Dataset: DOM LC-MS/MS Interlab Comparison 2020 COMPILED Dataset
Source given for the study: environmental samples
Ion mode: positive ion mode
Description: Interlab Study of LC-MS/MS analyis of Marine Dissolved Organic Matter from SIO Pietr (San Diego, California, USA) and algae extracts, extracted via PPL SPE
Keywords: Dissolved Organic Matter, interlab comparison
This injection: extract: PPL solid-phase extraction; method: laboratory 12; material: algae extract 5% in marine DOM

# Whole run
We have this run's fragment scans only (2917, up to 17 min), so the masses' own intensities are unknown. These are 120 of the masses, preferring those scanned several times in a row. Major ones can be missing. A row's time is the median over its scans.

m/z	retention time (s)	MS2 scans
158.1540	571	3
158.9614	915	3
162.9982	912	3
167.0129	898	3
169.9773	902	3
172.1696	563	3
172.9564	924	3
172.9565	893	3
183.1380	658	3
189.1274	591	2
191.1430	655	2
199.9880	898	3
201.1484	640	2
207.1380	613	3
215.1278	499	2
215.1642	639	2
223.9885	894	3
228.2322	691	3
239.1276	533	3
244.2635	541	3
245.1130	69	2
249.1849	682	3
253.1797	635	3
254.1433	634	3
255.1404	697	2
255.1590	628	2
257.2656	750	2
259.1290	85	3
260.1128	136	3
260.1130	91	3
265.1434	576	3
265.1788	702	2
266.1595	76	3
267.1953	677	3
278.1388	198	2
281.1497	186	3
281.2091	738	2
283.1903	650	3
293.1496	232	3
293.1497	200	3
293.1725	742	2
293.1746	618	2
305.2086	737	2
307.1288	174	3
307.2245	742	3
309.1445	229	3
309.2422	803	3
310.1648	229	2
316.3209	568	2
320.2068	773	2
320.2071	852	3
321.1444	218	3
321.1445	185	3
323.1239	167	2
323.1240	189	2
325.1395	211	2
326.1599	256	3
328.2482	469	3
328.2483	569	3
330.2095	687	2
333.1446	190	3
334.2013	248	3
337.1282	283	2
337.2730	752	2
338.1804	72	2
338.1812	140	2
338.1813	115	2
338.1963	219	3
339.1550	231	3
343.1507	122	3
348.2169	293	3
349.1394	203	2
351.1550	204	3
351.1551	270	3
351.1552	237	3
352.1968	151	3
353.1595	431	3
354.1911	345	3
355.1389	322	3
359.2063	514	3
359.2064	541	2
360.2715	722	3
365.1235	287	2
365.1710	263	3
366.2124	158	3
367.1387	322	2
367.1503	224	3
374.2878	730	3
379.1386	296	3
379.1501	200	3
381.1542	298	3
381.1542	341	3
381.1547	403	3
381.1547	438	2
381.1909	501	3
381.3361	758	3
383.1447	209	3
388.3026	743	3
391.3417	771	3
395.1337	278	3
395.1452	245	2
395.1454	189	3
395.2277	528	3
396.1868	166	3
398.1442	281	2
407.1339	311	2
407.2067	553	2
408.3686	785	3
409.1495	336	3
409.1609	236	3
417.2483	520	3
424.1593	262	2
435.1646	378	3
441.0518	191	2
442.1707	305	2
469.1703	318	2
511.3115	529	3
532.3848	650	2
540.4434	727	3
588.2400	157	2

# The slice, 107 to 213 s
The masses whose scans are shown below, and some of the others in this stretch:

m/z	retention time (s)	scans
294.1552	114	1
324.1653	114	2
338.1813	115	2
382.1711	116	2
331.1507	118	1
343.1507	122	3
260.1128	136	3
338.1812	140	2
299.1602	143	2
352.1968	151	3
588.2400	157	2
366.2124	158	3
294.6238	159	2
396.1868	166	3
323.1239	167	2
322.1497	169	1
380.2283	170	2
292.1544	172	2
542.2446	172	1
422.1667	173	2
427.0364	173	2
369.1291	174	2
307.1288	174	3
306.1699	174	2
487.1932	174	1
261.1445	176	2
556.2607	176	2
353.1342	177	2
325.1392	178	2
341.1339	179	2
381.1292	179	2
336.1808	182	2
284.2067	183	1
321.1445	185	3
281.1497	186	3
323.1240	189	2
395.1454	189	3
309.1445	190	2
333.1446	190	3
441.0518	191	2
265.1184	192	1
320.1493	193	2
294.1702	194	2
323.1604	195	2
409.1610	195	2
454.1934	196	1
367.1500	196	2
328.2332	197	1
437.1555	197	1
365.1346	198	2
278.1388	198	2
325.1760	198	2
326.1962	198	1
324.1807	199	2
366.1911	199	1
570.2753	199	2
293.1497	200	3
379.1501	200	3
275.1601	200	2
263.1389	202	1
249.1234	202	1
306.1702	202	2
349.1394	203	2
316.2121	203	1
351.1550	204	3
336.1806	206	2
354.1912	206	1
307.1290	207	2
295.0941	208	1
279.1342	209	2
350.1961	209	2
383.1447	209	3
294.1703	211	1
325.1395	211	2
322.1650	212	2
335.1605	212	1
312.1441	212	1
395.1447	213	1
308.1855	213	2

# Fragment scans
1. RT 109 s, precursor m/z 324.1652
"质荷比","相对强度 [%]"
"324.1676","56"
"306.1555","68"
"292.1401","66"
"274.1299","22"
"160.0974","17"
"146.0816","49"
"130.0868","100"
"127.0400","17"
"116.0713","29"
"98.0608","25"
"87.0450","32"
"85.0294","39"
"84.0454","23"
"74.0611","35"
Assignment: C13H26NO8+; most likely C13H25NO8 as [M+H]+. No structure assigned. Confidence 0.94.
Fragment ions: m/z 74.0611 C3H8NO+; m/z 84.0454 C4H6NO+; m/z 85.0294 C4H5O2+; m/z 87.0450 C4H7O2+; m/z 98.0608 C5H8NO+; m/z 116.0713 C5H10NO2+; m/z 127.0400 C6H7O3+; m/z 130.0868 C6H12NO2+; m/z 146.0816 C6H12NO3+; m/z 160.0974 C7H14NO3+; m/z 274.1299 C12H20NO6+; m/z 324.1676 precursor

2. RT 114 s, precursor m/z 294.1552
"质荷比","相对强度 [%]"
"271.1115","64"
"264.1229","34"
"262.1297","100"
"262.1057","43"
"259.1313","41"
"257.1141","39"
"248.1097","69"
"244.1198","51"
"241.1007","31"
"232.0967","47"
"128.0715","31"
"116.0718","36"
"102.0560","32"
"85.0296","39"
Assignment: C12H24NO7+; most likely C12H23NO7 as [M+H]+. No structure assigned. Confidence 0.96.
Fragment ions: m/z 85.0296 C4H5O2+; m/z 102.0560 C4H8NO2+; m/z 116.0718 C5H10NO2+; m/z 128.0715 C6H10NO2+; m/z 244.1198 C11H18NO5+; m/z 262.1297 C11H20NO6+

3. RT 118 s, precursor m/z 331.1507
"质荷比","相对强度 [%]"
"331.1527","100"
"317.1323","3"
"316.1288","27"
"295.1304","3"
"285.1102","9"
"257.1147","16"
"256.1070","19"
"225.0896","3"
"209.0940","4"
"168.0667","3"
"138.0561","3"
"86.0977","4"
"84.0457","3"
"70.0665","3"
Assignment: C14H23N2O7+; most likely C14H22N2O7 as [M+H]+. No structure assigned. Confidence 0.96.
Fragment ions: m/z 70.0665 C4H8N+; m/z 84.0457 C4H6NO+; m/z 86.0977 C5H12N+; m/z 138.0561 C7H8NO2+; m/z 168.0667 C8H10NO3+; m/z 209.0940 C10H13N2O3+; m/z 256.1070 C11H16N2O5+•; m/z 257.1147 C11H17N2O5+; m/z 285.1102 C12H17N2O6+; m/z 295.1304 C14H19N2O5+; m/z 316.1288 C13H20N2O7+•; m/z 331.1527 precursor

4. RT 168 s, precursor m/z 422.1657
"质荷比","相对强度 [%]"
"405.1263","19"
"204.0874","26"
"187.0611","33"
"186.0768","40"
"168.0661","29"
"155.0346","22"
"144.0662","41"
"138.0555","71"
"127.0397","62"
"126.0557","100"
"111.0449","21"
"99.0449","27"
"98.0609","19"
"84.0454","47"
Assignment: Composition C17H28NO11+; not identified further. Confidence 1.00.
Fragment ions: m/z 84.0454 C4H6NO+; m/z 98.0609 C5H8NO+; m/z 99.0449 C5H7O2+; m/z 111.0449 C6H7O2+; m/z 126.0557 C6H8NO2+; m/z 127.0397 C6H7O3+; m/z 138.0555 C7H8NO2+; m/z 144.0662 C6H10NO3+; m/z 155.0346 C7H7O4+; m/z 168.0661 C8H10NO3+; m/z 186.0768 C8H12NO4+; m/z 187.0611 C8H11O5+; m/z 204.0874 C8H14NO5+

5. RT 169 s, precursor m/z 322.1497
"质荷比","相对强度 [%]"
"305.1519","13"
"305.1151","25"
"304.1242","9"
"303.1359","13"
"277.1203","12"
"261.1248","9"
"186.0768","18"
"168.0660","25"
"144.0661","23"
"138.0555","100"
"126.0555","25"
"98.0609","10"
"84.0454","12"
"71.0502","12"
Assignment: C13H24NO8+; most likely C13H23NO8 as [M+H]+. No structure assigned. Confidence 0.91.
Fragment ions: m/z 71.0502 C4H7O+; m/z 84.0454 C4H6NO+; m/z 98.0609 C5H8NO+; m/z 126.0555 C6H8NO2+; m/z 138.0555 C7H8NO2+; m/z 144.0661 C6H10NO3+; m/z 168.0660 C8H10NO3+; m/z 186.0768 C8H12NO4+

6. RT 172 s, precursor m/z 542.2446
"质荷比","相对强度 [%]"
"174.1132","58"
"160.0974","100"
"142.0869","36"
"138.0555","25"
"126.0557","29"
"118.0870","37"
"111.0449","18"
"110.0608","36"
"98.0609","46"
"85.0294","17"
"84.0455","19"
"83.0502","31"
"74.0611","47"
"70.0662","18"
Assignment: Small ions: 174.1132 C8H16NO3+, 142.0869 C7H12NO2+, 138.0555 C7H8NO2+, 126.0557 C6H8NO2+, 118.0870 C5H12NO2+, 111.0449 C6H7O2+, 110.0608 C6H8NO+, 98.0609 C5H8NO+, 85.0294 C4H5O2+, 84.0455 C4H6NO+, 83.0502 C5H7O+.

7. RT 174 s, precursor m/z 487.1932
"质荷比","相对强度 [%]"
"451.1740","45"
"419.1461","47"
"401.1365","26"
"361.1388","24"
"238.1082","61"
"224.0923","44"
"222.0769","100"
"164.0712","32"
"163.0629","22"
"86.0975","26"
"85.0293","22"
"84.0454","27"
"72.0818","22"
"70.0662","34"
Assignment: Small ions: 86.0975 C5H12N+, 85.0293 C4H5O2+, 84.0454 C4H6NO+.

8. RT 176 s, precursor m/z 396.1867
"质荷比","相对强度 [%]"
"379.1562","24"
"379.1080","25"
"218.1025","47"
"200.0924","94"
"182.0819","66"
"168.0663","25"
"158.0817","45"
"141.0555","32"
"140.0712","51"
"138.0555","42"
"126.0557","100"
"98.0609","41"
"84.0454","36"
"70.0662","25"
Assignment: C16H30NO10+; most likely C16H29NO10 as [M+H]+. No structure assigned. Confidence 0.93. Class: Organooxygen compounds.
Fragment ions: m/z 70.0662 C4H8N+; m/z 84.0454 C4H6NO+; m/z 98.0609 C5H8NO+; m/z 126.0557 C6H8NO2+; m/z 138.0555 C7H8NO2+; m/z 140.0712 C7H10NO2+; m/z 141.0555 C7H9O3+; m/z 158.0817 C7H12NO3+; m/z 168.0663 C8H10NO3+; m/z 182.0819 C9H12NO3+; m/z 200.0924 C9H14NO4+

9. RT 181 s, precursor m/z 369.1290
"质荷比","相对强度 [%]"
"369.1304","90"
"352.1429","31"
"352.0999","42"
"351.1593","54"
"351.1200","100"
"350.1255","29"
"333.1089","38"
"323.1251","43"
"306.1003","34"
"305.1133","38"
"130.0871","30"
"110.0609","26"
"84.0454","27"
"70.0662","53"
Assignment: Precursor loses H2O to 351.1200, CH2O2 to 323.1251. Small ions: 130.0871 C6H12NO2+, 110.0609 C6H8NO+, 84.0454 C4H6NO+.

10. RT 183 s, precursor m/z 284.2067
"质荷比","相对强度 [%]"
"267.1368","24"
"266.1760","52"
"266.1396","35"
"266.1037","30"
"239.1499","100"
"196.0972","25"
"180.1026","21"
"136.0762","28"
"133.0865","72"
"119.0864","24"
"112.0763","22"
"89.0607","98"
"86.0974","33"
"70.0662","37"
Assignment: Ion formula probably C12H30NO6+. Confidence 0.56.
Fragment ions: m/z 70.0662 C4H8N+; m/z 86.0974 C5H12N+; m/z 89.0607 C4H9O2+; m/z 112.0763 C6H10NO+; m/z 119.0864 C9H11+; m/z 136.0762 C8H10NO+; m/z 239.1499 C10H23O6+

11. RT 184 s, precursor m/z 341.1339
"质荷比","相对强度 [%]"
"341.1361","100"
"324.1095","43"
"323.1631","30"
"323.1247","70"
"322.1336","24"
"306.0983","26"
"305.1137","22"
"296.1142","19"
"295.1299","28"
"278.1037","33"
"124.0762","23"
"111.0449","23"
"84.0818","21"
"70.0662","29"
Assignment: Ion formula probably C15H21N2O7+. Confidence 0.52.
Fragment ions: m/z 70.0662 C4H8N+; m/z 84.0818 C5H10N+; m/z 111.0449 C6H7O2+; m/z 124.0762 C7H10NO+; m/z 278.1037 C14H16NO5+; m/z 296.1142 C14H18NO6+; m/z 324.1095 C15H18NO7+; m/z 341.1361 precursor

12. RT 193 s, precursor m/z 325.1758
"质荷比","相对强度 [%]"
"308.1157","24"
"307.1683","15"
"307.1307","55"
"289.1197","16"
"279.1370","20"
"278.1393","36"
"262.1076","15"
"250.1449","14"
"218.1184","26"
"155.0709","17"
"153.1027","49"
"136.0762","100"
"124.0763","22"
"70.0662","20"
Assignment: Precursor loses H2O to 307.1683, C2H6O to 279.1370, C2H5NO2 to 250.1449. Small ions: 155.0709 C8H11O3+, 136.0762 C8H10NO+, 124.0763 C7H10NO+.

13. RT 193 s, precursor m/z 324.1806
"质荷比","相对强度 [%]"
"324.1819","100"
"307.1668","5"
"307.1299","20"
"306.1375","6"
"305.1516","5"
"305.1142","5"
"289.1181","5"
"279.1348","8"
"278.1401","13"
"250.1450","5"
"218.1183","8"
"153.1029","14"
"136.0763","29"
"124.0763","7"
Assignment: Precursor loses C2H6O to 278.1401. Small ions: 153.1029 C8H13N2O+, 136.0763 C8H10NO+, 124.0763 C7H10NO+.

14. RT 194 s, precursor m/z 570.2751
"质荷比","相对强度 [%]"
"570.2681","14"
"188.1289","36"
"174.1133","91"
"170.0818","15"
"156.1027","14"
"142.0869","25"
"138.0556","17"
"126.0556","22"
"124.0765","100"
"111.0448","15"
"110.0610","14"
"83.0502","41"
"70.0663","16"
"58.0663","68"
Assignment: Ion formula probably C24H44NO14+. Confidence 0.56.
Fragment ions: m/z 58.0663 C3H8N+; m/z 70.0663 C4H8N+; m/z 83.0502 C5H7O+; m/z 110.0610 C6H8NO+; m/z 111.0448 C6H7O2+; m/z 124.0765 C7H10NO+; m/z 126.0556 C6H8NO2+; m/z 138.0556 C7H8NO2+; m/z 142.0869 C7H12NO2+; m/z 156.1027 C8H14NO2+; m/z 170.0818 C8H12NO3+; m/z 174.1133 C8H16NO3+; m/z 188.1289 C9H18NO3+

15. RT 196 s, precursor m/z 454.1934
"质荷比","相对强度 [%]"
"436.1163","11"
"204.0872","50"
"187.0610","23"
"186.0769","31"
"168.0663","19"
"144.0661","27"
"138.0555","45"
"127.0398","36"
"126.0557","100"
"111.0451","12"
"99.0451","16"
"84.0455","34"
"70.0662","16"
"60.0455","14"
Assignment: C18H32NO12+; most likely C18H31NO12 as [M+H]+. No structure assigned. Confidence 0.95.
Fragment ions: m/z 60.0455 C2H6NO+; m/z 70.0662 C4H8N+; m/z 84.0455 C4H6NO+; m/z 99.0451 C5H7O2+; m/z 111.0451 C6H7O2+; m/z 126.0557 C6H8NO2+; m/z 127.0398 C6H7O3+; m/z 138.0555 C7H8NO2+; m/z 144.0661 C6H10NO3+; m/z 168.0663 C8H10NO3+; m/z 186.0769 C8H12NO4+; m/z 187.0610 C8H11O5+; m/z 204.0872 C8H14NO5+

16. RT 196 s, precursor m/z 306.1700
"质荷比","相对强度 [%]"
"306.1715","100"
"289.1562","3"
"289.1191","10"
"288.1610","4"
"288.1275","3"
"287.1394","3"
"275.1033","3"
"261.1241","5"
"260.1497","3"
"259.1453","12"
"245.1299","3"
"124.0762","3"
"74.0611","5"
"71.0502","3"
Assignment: Precursor loses H2O to 288.1610. Small ions: 124.0762 C7H10NO+.

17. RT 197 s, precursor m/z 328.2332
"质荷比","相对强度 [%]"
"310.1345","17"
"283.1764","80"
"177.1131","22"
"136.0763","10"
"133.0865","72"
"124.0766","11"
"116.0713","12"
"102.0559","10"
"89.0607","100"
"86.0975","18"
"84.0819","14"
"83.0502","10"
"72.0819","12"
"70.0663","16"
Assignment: Precursor loses C2H7N to 283.1764. Small ions: 124.0766 C7H10NO+, 116.0713 C5H10NO2+, 102.0559 C4H8NO2+, 89.0607 C4H9O2+, 83.0502 C5H7O+.

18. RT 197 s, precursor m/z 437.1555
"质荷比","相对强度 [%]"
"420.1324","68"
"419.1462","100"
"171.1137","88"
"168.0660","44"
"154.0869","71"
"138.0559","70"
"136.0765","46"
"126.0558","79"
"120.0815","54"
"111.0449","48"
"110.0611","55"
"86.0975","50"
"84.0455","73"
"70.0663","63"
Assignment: Ion formula probably C20H25N2O9+. Confidence 0.81.
Fragment ions: m/z 70.0663 C4H8N+; m/z 84.0455 C4H6NO+; m/z 86.0975 C5H12N+; m/z 110.0611 C6H8NO+; m/z 111.0449 C6H7O2+; m/z 120.0815 C8H10N+; m/z 126.0558 C6H8NO2+; m/z 136.0765 C8H10NO+; m/z 138.0559 C7H8NO2+; m/z 154.0869 C8H12NO2+; m/z 168.0660 C8H10NO3+; m/z 171.1137 C8H15N2O2+; m/z 420.1324 C20H22NO9+

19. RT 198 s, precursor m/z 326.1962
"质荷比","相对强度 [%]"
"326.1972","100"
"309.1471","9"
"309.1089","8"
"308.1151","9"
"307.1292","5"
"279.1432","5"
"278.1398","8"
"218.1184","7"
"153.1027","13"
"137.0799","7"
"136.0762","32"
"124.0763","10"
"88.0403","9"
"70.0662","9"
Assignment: Small ions: 136.0762 C8H10NO+, 124.0763 C7H10NO+, 88.0403 C3H6NO2+.

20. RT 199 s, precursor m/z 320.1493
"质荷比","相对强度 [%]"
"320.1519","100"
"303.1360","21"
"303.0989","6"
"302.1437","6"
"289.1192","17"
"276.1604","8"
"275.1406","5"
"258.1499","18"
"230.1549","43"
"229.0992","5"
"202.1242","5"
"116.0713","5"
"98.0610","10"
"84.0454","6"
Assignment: Ion formula probably C17H22NO5+. A better scan would help confirm this. Confidence 0.71.
Fragment ions: m/z 84.0454 C4H6NO+; m/z 98.0610 C5H8NO+; m/z 116.0713 C5H10NO2+; m/z 202.1242 C13H16NO+; m/z 230.1549 C15H20NO+; m/z 258.1499 C16H20NO2+; m/z 276.1604 C16H22NO3+; m/z 320.1519 precursor

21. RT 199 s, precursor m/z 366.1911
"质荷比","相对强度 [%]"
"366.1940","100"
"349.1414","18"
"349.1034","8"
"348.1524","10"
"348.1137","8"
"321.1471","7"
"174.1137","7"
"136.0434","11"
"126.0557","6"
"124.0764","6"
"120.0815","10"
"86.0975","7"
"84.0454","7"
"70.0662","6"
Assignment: Small ions: 174.1137 C8H16NO3+, 126.0557 C6H8NO2+, 124.0764 C7H10NO+, 120.0815 C8H10N+, 86.0975 C5H12N+, 84.0454 C4H6NO+.

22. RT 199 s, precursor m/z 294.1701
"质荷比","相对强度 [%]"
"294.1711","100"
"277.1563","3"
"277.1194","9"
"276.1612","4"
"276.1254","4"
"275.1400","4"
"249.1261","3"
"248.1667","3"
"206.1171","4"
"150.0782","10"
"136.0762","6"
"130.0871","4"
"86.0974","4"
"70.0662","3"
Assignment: Ion formula probably C16H24NO4+.

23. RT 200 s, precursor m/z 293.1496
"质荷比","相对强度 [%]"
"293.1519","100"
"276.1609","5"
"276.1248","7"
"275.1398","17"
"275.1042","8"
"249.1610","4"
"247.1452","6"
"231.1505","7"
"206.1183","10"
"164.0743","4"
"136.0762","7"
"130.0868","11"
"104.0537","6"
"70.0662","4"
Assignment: C15H21N2O4+; most likely C15H20N2O4 as [M+H]+. No structure assigned. Confidence 0.79.
Fragment ions: m/z 70.0662 C4H8N+; m/z 130.0868 C6H12NO2+; m/z 136.0762 C8H10NO+; m/z 206.1183 C12H16NO2+; m/z 231.1505 C14H19N2O+; m/z 247.1452 C14H19N2O2+; m/z 249.1610 C14H21N2O2+; m/z 276.1248 C15H18NO4+; m/z 293.1519 precursor

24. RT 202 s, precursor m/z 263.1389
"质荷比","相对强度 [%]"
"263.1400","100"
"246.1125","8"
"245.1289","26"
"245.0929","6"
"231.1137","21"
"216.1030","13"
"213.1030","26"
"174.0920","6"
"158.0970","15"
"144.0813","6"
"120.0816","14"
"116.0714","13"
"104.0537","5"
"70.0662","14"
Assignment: C14H19N2O3+; most likely C14H18N2O3 as [M+H]+. No structure assigned. Confidence 0.86.
Fragment ions: m/z 70.0662 C4H8N+; m/z 116.0714 C5H10NO2+; m/z 120.0816 C8H10N+; m/z 144.0813 C10H10N+; m/z 158.0970 C11H12N+; m/z 174.0920 C11H12NO+; m/z 213.1030 C13H13N2O+; m/z 216.1030 C13H14NO2+; m/z 231.1137 C13H15N2O2+; m/z 263.1400 precursor

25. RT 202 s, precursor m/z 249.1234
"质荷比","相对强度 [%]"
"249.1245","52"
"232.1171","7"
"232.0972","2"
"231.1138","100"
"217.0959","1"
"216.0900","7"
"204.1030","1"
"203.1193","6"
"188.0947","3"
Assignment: C13H17N2O3+; most likely C13H16N2O3 as [M+H]+. No structure assigned. Confidence 0.89.
Candidates for C13H16N2O3 [M+H]+, with the chance of each: Cc1c(N)c(O)c2c(C)c3n(c2c1O)CCC3O: 0.05; Cc1c(CO)c2c(n1C)C(=O)C=C(N(C)C)C2=O: 0.05; CC1=C(N2CC2)C(=O)C(CCO)=C(N2CC2)C1=O: 0.03; none of these: 0.87
Fragment ions: m/z 203.1193 C12H15N2O+; m/z 231.1138 C13H15N2O2+; m/z 249.1245 precursor

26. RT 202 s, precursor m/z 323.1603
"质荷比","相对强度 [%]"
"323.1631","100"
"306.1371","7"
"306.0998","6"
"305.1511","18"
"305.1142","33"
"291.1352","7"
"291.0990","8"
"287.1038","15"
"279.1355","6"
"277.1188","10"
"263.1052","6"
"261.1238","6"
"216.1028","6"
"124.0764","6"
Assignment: Ion formula probably C16H23N2O5+. This spectrum alone may not be enough to confirm it. Confidence 0.74.
Fragment ions: m/z 124.0764 C7H10NO+; m/z 216.1028 C13H14NO2+; m/z 263.1052 C13H15N2O4+; m/z 279.1355 C14H19N2O4+; m/z 291.1352 C15H19N2O4+; m/z 305.1511 C16H21N2O4+; m/z 323.1631 precursor

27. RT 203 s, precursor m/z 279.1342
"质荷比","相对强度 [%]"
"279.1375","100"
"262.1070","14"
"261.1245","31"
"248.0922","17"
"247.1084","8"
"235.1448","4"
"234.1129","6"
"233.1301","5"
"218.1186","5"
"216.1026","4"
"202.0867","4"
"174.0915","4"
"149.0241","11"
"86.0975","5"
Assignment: Ion formula probably C14H19N2O4+. May be an in-source fragment. Confidence 0.79.
Fragment ions: m/z 86.0975 C5H12N+; m/z 149.0241 C8H5O3+; m/z 216.1026 C13H14NO2+; m/z 218.1186 C13H16NO2+; m/z 233.1301 C13H17N2O2+; m/z 235.1448 C13H19N2O2+; m/z 261.1245 C14H17N2O3+; m/z 279.1375 precursor

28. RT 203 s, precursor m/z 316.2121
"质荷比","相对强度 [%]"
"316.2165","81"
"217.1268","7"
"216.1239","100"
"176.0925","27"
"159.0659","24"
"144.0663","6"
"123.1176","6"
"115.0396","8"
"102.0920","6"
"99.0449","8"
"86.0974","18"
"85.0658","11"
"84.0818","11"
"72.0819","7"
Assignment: Small ions: 144.0663 C6H10NO3+, 123.1176 C9H15+, 115.0396 C5H7O3+, 102.0920 C5H12NO+, 99.0449 C5H7O2+, 86.0974 C5H12N+, 85.0658 C5H9O+, 84.0818 C5H10N+.

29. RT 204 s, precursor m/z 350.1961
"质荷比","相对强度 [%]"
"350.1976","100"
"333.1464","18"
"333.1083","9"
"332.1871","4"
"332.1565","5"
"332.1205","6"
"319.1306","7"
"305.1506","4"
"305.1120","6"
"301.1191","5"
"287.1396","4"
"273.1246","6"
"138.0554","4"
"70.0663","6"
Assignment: Precursor loses H2O to 332.1871.

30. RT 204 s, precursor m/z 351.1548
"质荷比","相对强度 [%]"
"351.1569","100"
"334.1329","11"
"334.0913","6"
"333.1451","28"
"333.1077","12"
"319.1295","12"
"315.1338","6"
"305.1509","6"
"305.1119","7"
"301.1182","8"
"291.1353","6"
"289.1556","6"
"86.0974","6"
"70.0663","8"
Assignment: C17H23N2O6+; most likely C17H22N2O6 as [M+H]+. No structure assigned.

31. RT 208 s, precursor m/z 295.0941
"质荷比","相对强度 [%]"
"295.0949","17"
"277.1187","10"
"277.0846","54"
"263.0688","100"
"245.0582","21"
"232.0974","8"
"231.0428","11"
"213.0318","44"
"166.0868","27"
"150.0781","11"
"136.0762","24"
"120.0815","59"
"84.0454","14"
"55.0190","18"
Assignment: Precursor loses H2O to 277.0846, CH4O to 263.0688. Small ions: 150.0781 C6H8N5+, 136.0762 C8H10NO+, 120.0815 C8H10N+, 84.0454 C4H6NO+. Formula candidates: C14H11N6O2+, score 0.10.

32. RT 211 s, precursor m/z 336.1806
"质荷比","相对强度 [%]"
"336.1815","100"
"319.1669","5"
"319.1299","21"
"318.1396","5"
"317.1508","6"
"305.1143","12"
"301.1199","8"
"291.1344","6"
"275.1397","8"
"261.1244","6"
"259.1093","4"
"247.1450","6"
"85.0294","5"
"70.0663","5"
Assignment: Reads as metal adduct ion. Confidence 0.58.

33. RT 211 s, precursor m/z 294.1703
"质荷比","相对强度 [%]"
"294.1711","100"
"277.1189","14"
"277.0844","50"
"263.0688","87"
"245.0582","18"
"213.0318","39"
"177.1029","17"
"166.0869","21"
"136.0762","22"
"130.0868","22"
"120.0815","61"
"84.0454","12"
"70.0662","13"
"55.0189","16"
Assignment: Ion formula probably C16H24NO4+. A better scan would help confirm this.

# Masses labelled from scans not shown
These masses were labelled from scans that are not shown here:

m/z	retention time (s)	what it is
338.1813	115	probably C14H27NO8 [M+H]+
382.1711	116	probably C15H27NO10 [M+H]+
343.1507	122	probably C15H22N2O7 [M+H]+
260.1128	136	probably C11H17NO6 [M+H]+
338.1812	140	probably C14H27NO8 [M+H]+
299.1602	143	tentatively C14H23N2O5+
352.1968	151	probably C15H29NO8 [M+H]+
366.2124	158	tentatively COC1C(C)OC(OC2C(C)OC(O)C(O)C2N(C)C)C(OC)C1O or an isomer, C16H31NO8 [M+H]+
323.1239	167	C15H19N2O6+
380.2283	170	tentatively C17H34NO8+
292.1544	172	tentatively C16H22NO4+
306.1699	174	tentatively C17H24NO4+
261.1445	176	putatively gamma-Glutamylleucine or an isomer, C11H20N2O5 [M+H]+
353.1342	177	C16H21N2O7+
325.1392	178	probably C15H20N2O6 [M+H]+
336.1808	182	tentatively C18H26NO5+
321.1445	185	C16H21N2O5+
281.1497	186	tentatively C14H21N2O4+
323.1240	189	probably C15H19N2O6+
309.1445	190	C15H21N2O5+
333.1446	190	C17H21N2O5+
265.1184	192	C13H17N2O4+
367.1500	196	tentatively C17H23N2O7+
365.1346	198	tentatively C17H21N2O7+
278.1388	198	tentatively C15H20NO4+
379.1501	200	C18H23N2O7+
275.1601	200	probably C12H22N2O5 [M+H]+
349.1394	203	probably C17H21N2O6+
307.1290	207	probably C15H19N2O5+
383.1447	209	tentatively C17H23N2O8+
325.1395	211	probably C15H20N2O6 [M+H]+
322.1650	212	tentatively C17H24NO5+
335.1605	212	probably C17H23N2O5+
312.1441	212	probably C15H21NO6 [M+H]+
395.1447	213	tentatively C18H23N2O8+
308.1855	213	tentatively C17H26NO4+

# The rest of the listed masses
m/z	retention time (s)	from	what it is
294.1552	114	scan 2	probably C12H23NO7 [M+H]+
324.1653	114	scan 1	probably C13H25NO8 [M+H]+
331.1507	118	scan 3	probably C14H22N2O7 [M+H]+
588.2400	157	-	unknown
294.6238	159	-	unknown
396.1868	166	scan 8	probably C16H29NO10 [M+H]+
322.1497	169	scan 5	probably C13H23NO8 [M+H]+
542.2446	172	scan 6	unknown
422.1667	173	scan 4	C17H28NO11+
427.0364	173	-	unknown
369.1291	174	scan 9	unknown
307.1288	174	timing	probably [M+H-H2O]+ of the molecule that gives 325.1392 (C15H20N2O6)
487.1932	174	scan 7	unknown
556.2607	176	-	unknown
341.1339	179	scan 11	tentatively C15H21N2O7+
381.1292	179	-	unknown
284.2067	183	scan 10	tentatively C12H30NO6+
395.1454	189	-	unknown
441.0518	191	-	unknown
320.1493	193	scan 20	tentatively C17H22NO5+
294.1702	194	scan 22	tentatively C16H24NO4+
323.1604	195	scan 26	tentatively C16H23N2O5+
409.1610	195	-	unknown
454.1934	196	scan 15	probably C18H31NO12 [M+H]+
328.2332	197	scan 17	unknown
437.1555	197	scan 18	tentatively C20H25N2O9+
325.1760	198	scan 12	unknown
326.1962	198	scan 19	unknown
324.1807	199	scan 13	unknown
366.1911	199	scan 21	unknown
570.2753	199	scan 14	tentatively C24H44NO14+
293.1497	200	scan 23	probably C15H20N2O4 [M+H]+
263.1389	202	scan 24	probably C14H18N2O3 [M+H]+
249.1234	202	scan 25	probably C13H16N2O3 [M+H]+
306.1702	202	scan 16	unknown
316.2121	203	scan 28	unknown
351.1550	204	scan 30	probably C17H22N2O6 [M+H]+
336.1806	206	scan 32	probably a metal adduct ion
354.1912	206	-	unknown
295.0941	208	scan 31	unknown
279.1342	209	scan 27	tentatively C14H19N2O4+
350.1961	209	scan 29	unknown
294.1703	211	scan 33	tentatively C16H24NO4+

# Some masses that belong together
- At 178 s, 2 masses probably come from one molecule, C15H20N2O6: 325.1392 [M+H]+ and 307.1288 [M+H-H2O]+.